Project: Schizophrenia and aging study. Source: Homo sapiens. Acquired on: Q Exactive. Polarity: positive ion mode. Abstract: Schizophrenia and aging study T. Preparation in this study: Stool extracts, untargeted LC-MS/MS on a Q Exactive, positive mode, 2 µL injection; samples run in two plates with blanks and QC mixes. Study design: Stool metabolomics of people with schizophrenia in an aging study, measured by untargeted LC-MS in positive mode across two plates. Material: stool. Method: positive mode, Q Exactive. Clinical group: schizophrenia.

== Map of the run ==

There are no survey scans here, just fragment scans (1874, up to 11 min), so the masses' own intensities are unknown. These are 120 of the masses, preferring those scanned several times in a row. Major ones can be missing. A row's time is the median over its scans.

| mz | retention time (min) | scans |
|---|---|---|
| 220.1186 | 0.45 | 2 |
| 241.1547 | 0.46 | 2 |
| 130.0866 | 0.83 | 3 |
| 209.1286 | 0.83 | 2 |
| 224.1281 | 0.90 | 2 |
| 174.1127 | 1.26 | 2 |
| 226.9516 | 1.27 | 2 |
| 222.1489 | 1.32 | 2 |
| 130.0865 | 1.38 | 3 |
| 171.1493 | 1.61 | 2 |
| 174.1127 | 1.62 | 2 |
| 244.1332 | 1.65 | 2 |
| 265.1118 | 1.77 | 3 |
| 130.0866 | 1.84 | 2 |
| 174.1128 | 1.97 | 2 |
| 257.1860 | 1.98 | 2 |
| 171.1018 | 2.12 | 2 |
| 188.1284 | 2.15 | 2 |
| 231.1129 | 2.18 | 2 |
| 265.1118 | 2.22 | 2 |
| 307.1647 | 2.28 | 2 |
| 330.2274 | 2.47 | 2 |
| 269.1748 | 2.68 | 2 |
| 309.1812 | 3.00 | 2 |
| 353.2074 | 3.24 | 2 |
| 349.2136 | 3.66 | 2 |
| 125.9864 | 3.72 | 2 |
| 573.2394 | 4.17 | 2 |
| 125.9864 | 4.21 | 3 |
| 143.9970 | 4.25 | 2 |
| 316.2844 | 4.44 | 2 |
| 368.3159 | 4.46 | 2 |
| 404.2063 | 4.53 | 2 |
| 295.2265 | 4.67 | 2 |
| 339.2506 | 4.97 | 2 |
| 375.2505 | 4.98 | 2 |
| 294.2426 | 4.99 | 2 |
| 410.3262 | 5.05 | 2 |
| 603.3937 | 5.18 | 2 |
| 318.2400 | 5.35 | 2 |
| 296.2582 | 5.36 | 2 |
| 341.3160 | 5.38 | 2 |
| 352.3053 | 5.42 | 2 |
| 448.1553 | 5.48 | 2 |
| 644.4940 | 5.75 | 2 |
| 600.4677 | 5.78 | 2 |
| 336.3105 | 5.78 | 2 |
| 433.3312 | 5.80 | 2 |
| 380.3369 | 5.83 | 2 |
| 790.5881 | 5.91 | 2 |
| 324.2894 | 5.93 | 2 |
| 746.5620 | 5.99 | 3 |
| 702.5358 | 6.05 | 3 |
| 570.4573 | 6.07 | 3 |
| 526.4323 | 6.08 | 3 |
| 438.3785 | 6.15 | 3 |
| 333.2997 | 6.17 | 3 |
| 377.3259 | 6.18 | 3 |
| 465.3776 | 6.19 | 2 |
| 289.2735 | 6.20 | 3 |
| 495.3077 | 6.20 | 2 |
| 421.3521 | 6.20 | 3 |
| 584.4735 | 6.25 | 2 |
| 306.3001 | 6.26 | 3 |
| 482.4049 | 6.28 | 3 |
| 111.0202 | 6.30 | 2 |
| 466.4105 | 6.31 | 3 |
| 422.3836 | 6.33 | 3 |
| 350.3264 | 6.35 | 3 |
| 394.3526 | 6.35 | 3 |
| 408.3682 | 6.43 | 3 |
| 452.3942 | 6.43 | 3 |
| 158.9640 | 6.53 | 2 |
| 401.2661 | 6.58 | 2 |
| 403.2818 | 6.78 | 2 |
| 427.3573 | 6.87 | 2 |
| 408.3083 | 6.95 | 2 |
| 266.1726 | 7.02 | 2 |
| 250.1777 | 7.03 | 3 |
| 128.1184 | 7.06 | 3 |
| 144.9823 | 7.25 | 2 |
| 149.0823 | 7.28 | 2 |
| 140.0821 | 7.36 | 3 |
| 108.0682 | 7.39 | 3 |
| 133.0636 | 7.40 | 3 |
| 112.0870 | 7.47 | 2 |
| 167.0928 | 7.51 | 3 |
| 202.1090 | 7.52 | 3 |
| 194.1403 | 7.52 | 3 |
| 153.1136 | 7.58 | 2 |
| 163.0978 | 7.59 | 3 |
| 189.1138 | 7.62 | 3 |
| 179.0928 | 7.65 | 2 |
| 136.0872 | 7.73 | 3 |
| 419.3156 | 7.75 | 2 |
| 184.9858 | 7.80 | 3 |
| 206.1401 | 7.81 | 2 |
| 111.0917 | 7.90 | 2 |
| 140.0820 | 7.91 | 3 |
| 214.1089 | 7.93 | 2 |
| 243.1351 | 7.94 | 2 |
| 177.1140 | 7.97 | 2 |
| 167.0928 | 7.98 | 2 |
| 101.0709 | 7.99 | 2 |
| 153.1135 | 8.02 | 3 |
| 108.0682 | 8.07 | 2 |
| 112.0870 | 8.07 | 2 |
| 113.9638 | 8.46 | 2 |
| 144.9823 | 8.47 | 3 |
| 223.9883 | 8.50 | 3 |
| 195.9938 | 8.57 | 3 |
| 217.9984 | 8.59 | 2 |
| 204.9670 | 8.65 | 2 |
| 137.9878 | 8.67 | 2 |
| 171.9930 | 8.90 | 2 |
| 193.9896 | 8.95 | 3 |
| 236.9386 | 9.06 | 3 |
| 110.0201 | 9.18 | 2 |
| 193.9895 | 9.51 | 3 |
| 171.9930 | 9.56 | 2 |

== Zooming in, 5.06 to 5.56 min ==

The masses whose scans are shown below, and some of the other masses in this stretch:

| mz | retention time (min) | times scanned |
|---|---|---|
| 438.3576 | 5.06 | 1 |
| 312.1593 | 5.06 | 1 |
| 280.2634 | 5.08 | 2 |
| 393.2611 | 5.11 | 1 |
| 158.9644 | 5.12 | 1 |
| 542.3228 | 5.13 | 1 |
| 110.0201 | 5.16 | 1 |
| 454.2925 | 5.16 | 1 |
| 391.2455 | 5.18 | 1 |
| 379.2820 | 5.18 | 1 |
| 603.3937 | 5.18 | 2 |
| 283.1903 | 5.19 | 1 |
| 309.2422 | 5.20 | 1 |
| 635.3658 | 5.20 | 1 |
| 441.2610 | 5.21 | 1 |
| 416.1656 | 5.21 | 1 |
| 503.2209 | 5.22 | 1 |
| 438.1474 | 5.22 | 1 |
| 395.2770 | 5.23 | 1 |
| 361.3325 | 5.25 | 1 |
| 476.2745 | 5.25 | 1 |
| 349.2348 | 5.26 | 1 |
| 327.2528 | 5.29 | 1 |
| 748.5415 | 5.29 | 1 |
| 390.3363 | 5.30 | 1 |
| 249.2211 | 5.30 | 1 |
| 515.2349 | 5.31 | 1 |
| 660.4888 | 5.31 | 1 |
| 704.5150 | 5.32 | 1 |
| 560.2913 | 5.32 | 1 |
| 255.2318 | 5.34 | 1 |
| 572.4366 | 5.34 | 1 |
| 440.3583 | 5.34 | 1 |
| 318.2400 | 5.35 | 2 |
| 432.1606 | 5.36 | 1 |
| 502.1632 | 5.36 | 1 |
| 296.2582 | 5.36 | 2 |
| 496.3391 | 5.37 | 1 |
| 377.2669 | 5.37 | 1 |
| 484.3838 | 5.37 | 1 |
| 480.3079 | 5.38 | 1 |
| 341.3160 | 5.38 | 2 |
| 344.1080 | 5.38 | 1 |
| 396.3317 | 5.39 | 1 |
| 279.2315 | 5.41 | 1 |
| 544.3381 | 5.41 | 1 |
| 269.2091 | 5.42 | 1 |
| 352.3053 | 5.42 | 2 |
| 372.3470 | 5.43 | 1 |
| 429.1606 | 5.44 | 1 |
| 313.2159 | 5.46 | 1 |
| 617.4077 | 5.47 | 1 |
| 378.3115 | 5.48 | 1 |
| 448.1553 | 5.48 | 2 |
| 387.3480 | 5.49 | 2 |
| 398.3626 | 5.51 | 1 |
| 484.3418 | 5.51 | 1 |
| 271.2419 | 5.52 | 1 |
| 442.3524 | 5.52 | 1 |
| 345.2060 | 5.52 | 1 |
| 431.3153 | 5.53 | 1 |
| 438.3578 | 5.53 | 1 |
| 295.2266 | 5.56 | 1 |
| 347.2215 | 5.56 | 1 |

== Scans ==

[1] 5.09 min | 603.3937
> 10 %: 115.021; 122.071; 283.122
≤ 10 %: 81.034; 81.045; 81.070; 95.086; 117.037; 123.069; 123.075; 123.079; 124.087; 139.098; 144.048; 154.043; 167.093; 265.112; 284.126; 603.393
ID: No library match. Formula: undetermined. Fragments with one fitting formula: 139.098 C6H11N4+, 122.071 C6H8N3+, 81.045 C4H5N2+.

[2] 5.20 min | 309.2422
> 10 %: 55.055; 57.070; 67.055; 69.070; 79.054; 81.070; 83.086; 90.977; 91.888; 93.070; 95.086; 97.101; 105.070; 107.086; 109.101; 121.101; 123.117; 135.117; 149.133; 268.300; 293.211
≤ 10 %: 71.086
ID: Peaks explained: 95.086 C7H11+, 81.070 C6H9+. Ion formula C19H33O3+; adduct and structure open.
Chance of each structure for C19H34O4 [M+H-H2O]+:
  Avocadyne Acetate, C#CCCCCCCCCCCCC(O)CC(O)COC(C)=O: 0.11
  something else: 0.89

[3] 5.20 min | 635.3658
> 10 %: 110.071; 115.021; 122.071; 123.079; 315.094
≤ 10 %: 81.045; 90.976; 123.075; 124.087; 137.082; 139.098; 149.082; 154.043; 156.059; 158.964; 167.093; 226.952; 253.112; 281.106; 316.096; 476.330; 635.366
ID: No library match. Formula: undetermined. Fragments with one fitting formula: 167.093 C7H11N4O+, 139.098 C6H11N4+, 124.087 C6H10N3+, 122.071 C6H8N3+, 110.071 C5H8N3+.

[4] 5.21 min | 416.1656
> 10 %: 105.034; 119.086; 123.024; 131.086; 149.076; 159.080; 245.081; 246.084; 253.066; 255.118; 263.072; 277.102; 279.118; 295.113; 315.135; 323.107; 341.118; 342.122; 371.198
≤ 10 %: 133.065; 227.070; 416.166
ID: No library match. Formula: undetermined. Fragments with one fitting formula: 131.086 C10H11+, 119.086 C9H11+.

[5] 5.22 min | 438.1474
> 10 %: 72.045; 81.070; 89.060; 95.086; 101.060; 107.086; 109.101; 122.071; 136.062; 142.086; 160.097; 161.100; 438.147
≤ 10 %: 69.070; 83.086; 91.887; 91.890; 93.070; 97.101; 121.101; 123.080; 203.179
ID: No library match. Candidate ion formulas, none certain: C15H28N5O6S2+, score 0.19. Fragments with one fitting formula: 160.097 C7H14NO3+, 136.062 C5H6N5+, 122.071 C6H8N3+, 95.086 C7H11+, 72.045 C3H6NO+. Possible markers: 136.062 (protonated adenine).

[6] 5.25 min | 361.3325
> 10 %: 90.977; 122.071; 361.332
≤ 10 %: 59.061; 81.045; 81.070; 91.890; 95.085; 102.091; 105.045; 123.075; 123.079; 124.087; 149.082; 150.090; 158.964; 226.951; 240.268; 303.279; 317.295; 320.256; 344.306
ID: Best ion formula, uncertain: C22H41N4+.

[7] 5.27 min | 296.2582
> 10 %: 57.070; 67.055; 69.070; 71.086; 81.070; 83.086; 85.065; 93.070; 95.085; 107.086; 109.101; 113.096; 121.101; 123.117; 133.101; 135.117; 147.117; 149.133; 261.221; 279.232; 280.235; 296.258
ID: Ion formula C18H34NO2+; adduct and structure open.

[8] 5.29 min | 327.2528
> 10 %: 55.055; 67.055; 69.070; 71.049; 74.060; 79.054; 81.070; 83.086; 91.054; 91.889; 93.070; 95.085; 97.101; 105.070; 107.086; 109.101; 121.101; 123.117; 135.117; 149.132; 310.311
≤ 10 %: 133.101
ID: Fragment formulas: 95.085 C7H11+, 81.070 C6H9+, 67.055 C5H7+. C19H35O4+; most likely C19H34O4 as [M+H]+. No structure assigned.

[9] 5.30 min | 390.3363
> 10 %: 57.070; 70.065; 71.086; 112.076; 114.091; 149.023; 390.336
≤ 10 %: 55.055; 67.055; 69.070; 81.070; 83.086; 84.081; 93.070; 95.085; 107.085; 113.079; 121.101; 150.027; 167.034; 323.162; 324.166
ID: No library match. Formula: undetermined. Fragments with one fitting formula: 114.091 C6H12NO+, 112.076 C6H10NO+, 71.086 C5H11+, 70.065 C4H8N+, 57.070 C4H9+. Possible markers: 70.065 (proline immonium).

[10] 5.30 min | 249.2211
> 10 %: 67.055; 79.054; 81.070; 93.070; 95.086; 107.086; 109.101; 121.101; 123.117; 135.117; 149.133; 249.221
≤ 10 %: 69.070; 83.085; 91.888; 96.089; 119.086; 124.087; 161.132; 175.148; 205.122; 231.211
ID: Peaks explained: 149.133 C11H17+, 135.117 C10H15+, 109.101 C8H13+, 95.086 C7H11+, 81.070 C6H9+, 67.055 C5H7+. Ion formula C17H29O+; adduct and structure open.

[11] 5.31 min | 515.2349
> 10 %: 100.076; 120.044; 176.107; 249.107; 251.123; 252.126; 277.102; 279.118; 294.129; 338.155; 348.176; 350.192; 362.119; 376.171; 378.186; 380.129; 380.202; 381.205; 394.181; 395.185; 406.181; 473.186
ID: C31H32FN2O4+; most likely C31H31FN2O4 as [M+H]+. No structure assigned. A better scan would help confirm this.
Chance of each structure for C31H31FN2O4 [M+H]+:
  CC(C)c1c(C(=O)Nc2ccc(O)cc2)c(-c2ccccc2)c(-c2ccc(F)cc2)n1CCCCC(=O)O (in silico): 0.12
  something else: 0.88

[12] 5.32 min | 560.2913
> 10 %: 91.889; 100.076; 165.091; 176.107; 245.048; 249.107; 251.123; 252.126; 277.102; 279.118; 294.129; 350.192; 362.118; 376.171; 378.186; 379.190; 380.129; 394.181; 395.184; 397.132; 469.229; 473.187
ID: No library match. Formula: undetermined. Losses from the precursor: C3H9NO2 to 469.229. Fragments with one fitting formula: 100.076 C5H10NO+.

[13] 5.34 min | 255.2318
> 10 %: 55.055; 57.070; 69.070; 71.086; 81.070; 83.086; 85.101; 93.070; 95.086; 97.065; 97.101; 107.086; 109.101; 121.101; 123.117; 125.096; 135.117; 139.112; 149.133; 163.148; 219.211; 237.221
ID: Fragments: 219.211 C16H27+, 83.086 C6H11+, 81.070 C6H9+, 71.086 C5H11+, 69.070 C5H9+, 57.070 C4H9+. Ion formula C16H31O2+; adduct and structure open. Likely class: Fatty Acyls.

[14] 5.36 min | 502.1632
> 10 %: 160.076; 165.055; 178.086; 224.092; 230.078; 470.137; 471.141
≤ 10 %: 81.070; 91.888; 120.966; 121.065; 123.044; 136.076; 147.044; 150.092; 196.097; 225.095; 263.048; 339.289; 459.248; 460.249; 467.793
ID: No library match. Formula: undetermined. Losses from the precursor: CH4O to 470.137. Fragments with one fitting formula: 136.076 C8H10NO+, 123.044 C7H7O2+.

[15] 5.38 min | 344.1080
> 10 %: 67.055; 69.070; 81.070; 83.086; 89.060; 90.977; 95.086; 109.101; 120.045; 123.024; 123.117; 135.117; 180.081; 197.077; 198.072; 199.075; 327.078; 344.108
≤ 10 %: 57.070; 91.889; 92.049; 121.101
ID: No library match. Candidate ion formulas, none certain: C13H18N3O8+, score 0.69. The first would be C13H17N3O8 as [M+H]+. Fragments with one fitting formula: 135.117 C10H15+, 109.101 C8H13+, 95.086 C7H11+, 81.070 C6H9+, 67.055 C5H7+.

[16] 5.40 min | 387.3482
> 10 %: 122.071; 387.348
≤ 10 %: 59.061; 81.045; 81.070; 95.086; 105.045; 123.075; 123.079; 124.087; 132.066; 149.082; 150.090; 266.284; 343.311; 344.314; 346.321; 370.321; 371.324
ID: C24H43N4+; most likely C24H42N4 as [M+H]+. No structure assigned.

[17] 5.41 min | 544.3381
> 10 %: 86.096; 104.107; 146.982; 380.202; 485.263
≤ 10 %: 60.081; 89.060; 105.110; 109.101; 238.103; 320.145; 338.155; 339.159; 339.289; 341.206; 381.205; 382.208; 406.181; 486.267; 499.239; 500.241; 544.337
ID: C26H52NNaO7P+; most likely C26H52NO7P as [M+Na]+. No structure assigned. Likely class: Glycerophospholipids.

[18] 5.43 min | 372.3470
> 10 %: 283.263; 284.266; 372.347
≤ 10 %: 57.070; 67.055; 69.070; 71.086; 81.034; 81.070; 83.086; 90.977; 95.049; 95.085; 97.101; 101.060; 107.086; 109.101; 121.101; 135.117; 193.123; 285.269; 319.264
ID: Ion formula C22H46NO3+; adduct and structure open.

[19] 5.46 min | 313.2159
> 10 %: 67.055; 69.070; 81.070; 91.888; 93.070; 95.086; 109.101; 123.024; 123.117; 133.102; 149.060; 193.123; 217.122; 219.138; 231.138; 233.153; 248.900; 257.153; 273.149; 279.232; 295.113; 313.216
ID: Assigned ions: 257.153 C17H21O2+, 219.138 C14H19O2+, 217.122 C14H17O2+, 95.086 C7H11+. Ion formula C21H29O2+; adduct and structure open.
Chance of each structure:
  11-Hydroxy-THC, CCCCCc1cc(O)c2c(c1)OC(C)(C)C1CCC(CO)=CC21 as [M+H-H2O]+: 0.14
  8-Hydroxy-delta-9-THC, CCCCCc1cc(O)c2c(c1)OC(C)(C)C1CC(O)C(C)=CC21 as [M+H-H2O]+: 0.11
  Cannabielsoin, C=C(C)C1CCC(C)(O)C2Oc3cc(CCCCC)cc(O)c3C12 as [M+H-H2O]+: 0.09
  C=C1CCC2C(c3c(O)cc(CCCCC)cc3OC2(C)C)C1O as [M+H-H2O]+: 0.08
  2-hex-4-ynyl-2-methyl-7-pentylchromen-5-ol, CC#CCCCC1(C)C=Cc2c(O)cc(CCCCC)cc2O1 as [M+H]+: 0.03
  something else: 0.55

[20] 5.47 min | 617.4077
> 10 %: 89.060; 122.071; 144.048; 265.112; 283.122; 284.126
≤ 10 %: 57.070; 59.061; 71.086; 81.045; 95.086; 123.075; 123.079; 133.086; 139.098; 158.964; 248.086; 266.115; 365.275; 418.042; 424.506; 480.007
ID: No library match. Formula: undetermined. Fragments with one fitting formula: 122.071 C6H8N3+, 89.060 C4H9O2+, 81.045 C4H5N2+.

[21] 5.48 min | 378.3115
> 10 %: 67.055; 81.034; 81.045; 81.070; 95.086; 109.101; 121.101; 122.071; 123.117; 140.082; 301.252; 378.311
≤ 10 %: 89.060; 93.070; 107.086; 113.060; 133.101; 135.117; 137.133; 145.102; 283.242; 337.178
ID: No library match. Candidate ion formulas, none certain: C22H40N3O2+, score 0.61. The first would be C22H39N3O2 as [M+H]+. Fragments with one fitting formula: 122.071 C6H8N3+, 95.086 C7H11+, 81.070 C6H9+, 81.045 C4H5N2+, 67.055 C5H7+.

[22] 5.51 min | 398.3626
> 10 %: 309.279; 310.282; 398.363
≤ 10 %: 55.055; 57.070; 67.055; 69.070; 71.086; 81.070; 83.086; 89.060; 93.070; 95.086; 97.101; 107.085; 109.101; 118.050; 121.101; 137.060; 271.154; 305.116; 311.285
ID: Assigned ions: 309.279 C20H37O2+, 69.070 C5H9+. Ion formula C24H48NO3+; adduct and structure open. Likely class: Fatty Acyls.
Chance of each structure for C24H48NO3 [M]+:
  CCCCCCCCC=CCCCCCCCC(=O)OCC[N+](C)(C)CCO: 0.46
  something else: 0.54

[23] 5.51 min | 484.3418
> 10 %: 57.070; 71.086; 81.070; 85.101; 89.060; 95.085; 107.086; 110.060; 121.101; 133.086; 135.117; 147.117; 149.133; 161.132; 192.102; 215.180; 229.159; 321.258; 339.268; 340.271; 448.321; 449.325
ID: Assigned ions: 339.268 C24H35O+, 110.060 C6H8NO+. C30H46NO4+; most likely C30H45NO4 as [M+H]+. No structure assigned. Likely class: Steroids and steroid derivatives.
Chance of each structure for C30H45NO4 [M+H]+:
  CC(CCC(=O)Nc1ccccc1O)C1CCC2C3CCC4CC(O)CCC4(C)C3CC(O)C12C (in silico): 0.13
  something else: 0.87

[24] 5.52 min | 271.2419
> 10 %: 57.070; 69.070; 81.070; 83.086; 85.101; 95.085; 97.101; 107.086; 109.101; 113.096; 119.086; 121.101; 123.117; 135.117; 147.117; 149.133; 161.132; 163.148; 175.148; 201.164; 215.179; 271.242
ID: Ion formula C20H31+; adduct and structure open.

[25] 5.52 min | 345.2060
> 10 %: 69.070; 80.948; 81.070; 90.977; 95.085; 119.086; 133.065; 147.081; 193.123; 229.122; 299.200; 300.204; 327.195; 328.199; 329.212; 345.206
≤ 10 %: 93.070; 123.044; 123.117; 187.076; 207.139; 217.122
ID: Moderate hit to 11-Nor-9-carboxy-.DELTA.9-THC, C1(C(=O)O)=CC2c3c(O)cc(CCCCC)cc3OC(C)(C)C2CC1; C21H28O4 as [M+H]+. The formula is firmer than the structure. Belongs to Benzopyrans.

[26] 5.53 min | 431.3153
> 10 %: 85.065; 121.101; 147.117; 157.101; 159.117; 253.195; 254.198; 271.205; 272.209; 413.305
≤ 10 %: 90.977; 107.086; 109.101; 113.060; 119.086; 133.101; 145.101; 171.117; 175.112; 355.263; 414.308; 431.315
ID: Fragments: 271.205 C19H27O+, 253.195 C19H25+. Level 3: related to the [M+H]+ ion of diosgenin, CC1CCC2(OC1)OC1CC3C4CC=C5CC(O)CCC5(C)C4CCC3(C)C1C2C, with +O (+15.9949 Da). Formula C27H42O4, [M+H]+. Most simply an extra oxygen (hydroxylated or oxidized form), position undetermined. The link is tentative.

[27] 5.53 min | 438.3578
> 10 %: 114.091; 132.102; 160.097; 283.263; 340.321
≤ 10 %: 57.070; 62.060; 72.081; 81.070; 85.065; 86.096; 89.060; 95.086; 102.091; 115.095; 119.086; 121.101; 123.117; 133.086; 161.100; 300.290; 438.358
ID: Fragment formulas: 160.097 C7H14NO3+, 132.102 C6H14NO2+, 114.091 C6H12NO+, 95.086 C7H11+, 86.096 C5H12N+, 81.070 C6H9+. Level 3: related to FA 19:1 amide of leucine, with +CO (+27.9949 Da). Likely C26H47NO4, observed as [M+H]+. The formula is firmer than the structure.

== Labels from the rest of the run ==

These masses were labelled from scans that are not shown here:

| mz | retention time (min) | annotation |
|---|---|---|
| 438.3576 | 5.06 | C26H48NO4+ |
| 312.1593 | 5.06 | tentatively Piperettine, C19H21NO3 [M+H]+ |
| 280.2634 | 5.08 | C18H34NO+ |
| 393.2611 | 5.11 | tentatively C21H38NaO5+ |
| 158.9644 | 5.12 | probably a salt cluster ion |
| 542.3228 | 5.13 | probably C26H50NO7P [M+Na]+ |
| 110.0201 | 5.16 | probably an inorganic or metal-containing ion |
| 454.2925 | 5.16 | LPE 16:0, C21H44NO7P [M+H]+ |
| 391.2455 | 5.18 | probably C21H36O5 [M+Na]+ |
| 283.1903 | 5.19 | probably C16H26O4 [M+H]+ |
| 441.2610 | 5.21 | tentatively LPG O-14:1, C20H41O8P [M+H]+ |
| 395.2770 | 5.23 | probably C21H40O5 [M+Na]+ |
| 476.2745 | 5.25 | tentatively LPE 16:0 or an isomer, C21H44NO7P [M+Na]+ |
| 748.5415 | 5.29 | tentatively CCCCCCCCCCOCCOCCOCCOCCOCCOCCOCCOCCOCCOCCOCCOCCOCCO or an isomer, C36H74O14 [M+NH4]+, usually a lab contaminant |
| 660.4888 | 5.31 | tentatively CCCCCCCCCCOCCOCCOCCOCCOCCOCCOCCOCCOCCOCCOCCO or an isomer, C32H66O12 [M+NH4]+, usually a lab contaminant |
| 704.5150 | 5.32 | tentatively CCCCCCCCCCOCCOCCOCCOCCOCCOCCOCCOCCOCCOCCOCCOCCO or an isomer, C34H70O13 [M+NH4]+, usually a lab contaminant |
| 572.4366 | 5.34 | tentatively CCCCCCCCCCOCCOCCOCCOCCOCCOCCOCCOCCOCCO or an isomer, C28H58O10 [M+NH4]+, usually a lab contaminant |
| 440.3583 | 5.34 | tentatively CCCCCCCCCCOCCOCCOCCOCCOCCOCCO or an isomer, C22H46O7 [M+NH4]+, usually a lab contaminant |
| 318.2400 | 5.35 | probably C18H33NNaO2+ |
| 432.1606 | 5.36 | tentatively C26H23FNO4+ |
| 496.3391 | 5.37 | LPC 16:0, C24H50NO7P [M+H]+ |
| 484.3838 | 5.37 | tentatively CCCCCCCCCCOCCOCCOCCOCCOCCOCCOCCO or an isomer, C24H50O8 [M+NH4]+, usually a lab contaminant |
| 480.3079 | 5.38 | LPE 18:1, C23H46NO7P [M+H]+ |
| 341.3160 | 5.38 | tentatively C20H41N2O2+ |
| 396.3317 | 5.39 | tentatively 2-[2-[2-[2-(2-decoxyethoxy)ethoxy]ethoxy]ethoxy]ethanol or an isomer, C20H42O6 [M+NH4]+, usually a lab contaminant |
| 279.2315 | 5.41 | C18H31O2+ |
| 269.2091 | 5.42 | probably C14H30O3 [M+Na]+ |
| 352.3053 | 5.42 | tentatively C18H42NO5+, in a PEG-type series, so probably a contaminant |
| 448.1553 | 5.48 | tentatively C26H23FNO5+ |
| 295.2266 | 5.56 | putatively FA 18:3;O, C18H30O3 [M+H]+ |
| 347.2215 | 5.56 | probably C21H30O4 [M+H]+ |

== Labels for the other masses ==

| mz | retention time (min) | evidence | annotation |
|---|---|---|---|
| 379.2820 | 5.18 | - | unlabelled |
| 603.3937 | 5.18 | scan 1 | unlabelled |
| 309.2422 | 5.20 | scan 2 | C19H33O3+ |
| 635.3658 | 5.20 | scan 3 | unlabelled |
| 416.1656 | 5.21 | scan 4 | unlabelled |
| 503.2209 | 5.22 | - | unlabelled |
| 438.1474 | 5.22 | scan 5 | unlabelled |
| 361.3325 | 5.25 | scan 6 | tentatively C22H41N4+ |
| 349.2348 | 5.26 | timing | probably [M+Na]+ of the molecule that gives 327.2528 (C19H34O4) |
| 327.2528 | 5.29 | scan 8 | probably C19H34O4 [M+H]+ |
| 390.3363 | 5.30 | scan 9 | unlabelled |
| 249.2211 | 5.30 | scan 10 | C17H29O+ |
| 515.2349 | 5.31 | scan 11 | probably C31H31FN2O4 [M+H]+ |
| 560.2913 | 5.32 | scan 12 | unlabelled |
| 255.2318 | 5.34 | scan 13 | C16H31O2+ |
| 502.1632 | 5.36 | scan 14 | unlabelled |
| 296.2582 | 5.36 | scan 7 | C18H34NO2+ |
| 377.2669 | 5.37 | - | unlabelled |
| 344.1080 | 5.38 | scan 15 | unlabelled |
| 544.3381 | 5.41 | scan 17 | probably C26H52NO7P [M+Na]+ |
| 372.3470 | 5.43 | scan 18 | C22H46NO3+ |
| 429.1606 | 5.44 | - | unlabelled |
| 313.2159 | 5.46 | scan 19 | C21H29O2+ |
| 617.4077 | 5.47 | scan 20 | unlabelled |
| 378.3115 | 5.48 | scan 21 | unlabelled |
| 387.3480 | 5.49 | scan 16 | probably C24H42N4 [M+H]+ |
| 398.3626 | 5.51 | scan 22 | C24H48NO3+ |
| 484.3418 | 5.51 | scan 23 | probably C30H45NO4 [M+H]+ |
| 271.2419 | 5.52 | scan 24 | C20H31+ |
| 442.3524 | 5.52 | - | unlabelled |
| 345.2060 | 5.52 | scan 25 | tentatively 11-Nor-9-carboxy-.DELTA.9-THC or an isomer, C21H28O4 [M+H]+ |
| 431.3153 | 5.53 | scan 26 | probably C27H42O4 [M+H]+ |
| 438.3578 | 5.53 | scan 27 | probably C26H47NO4 [M+H]+ |

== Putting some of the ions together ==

- At 5.29 min, 2 masses probably come from one molecule, C19H34O4: 327.2528 [M+H]+ and 349.2348 [M+Na]+.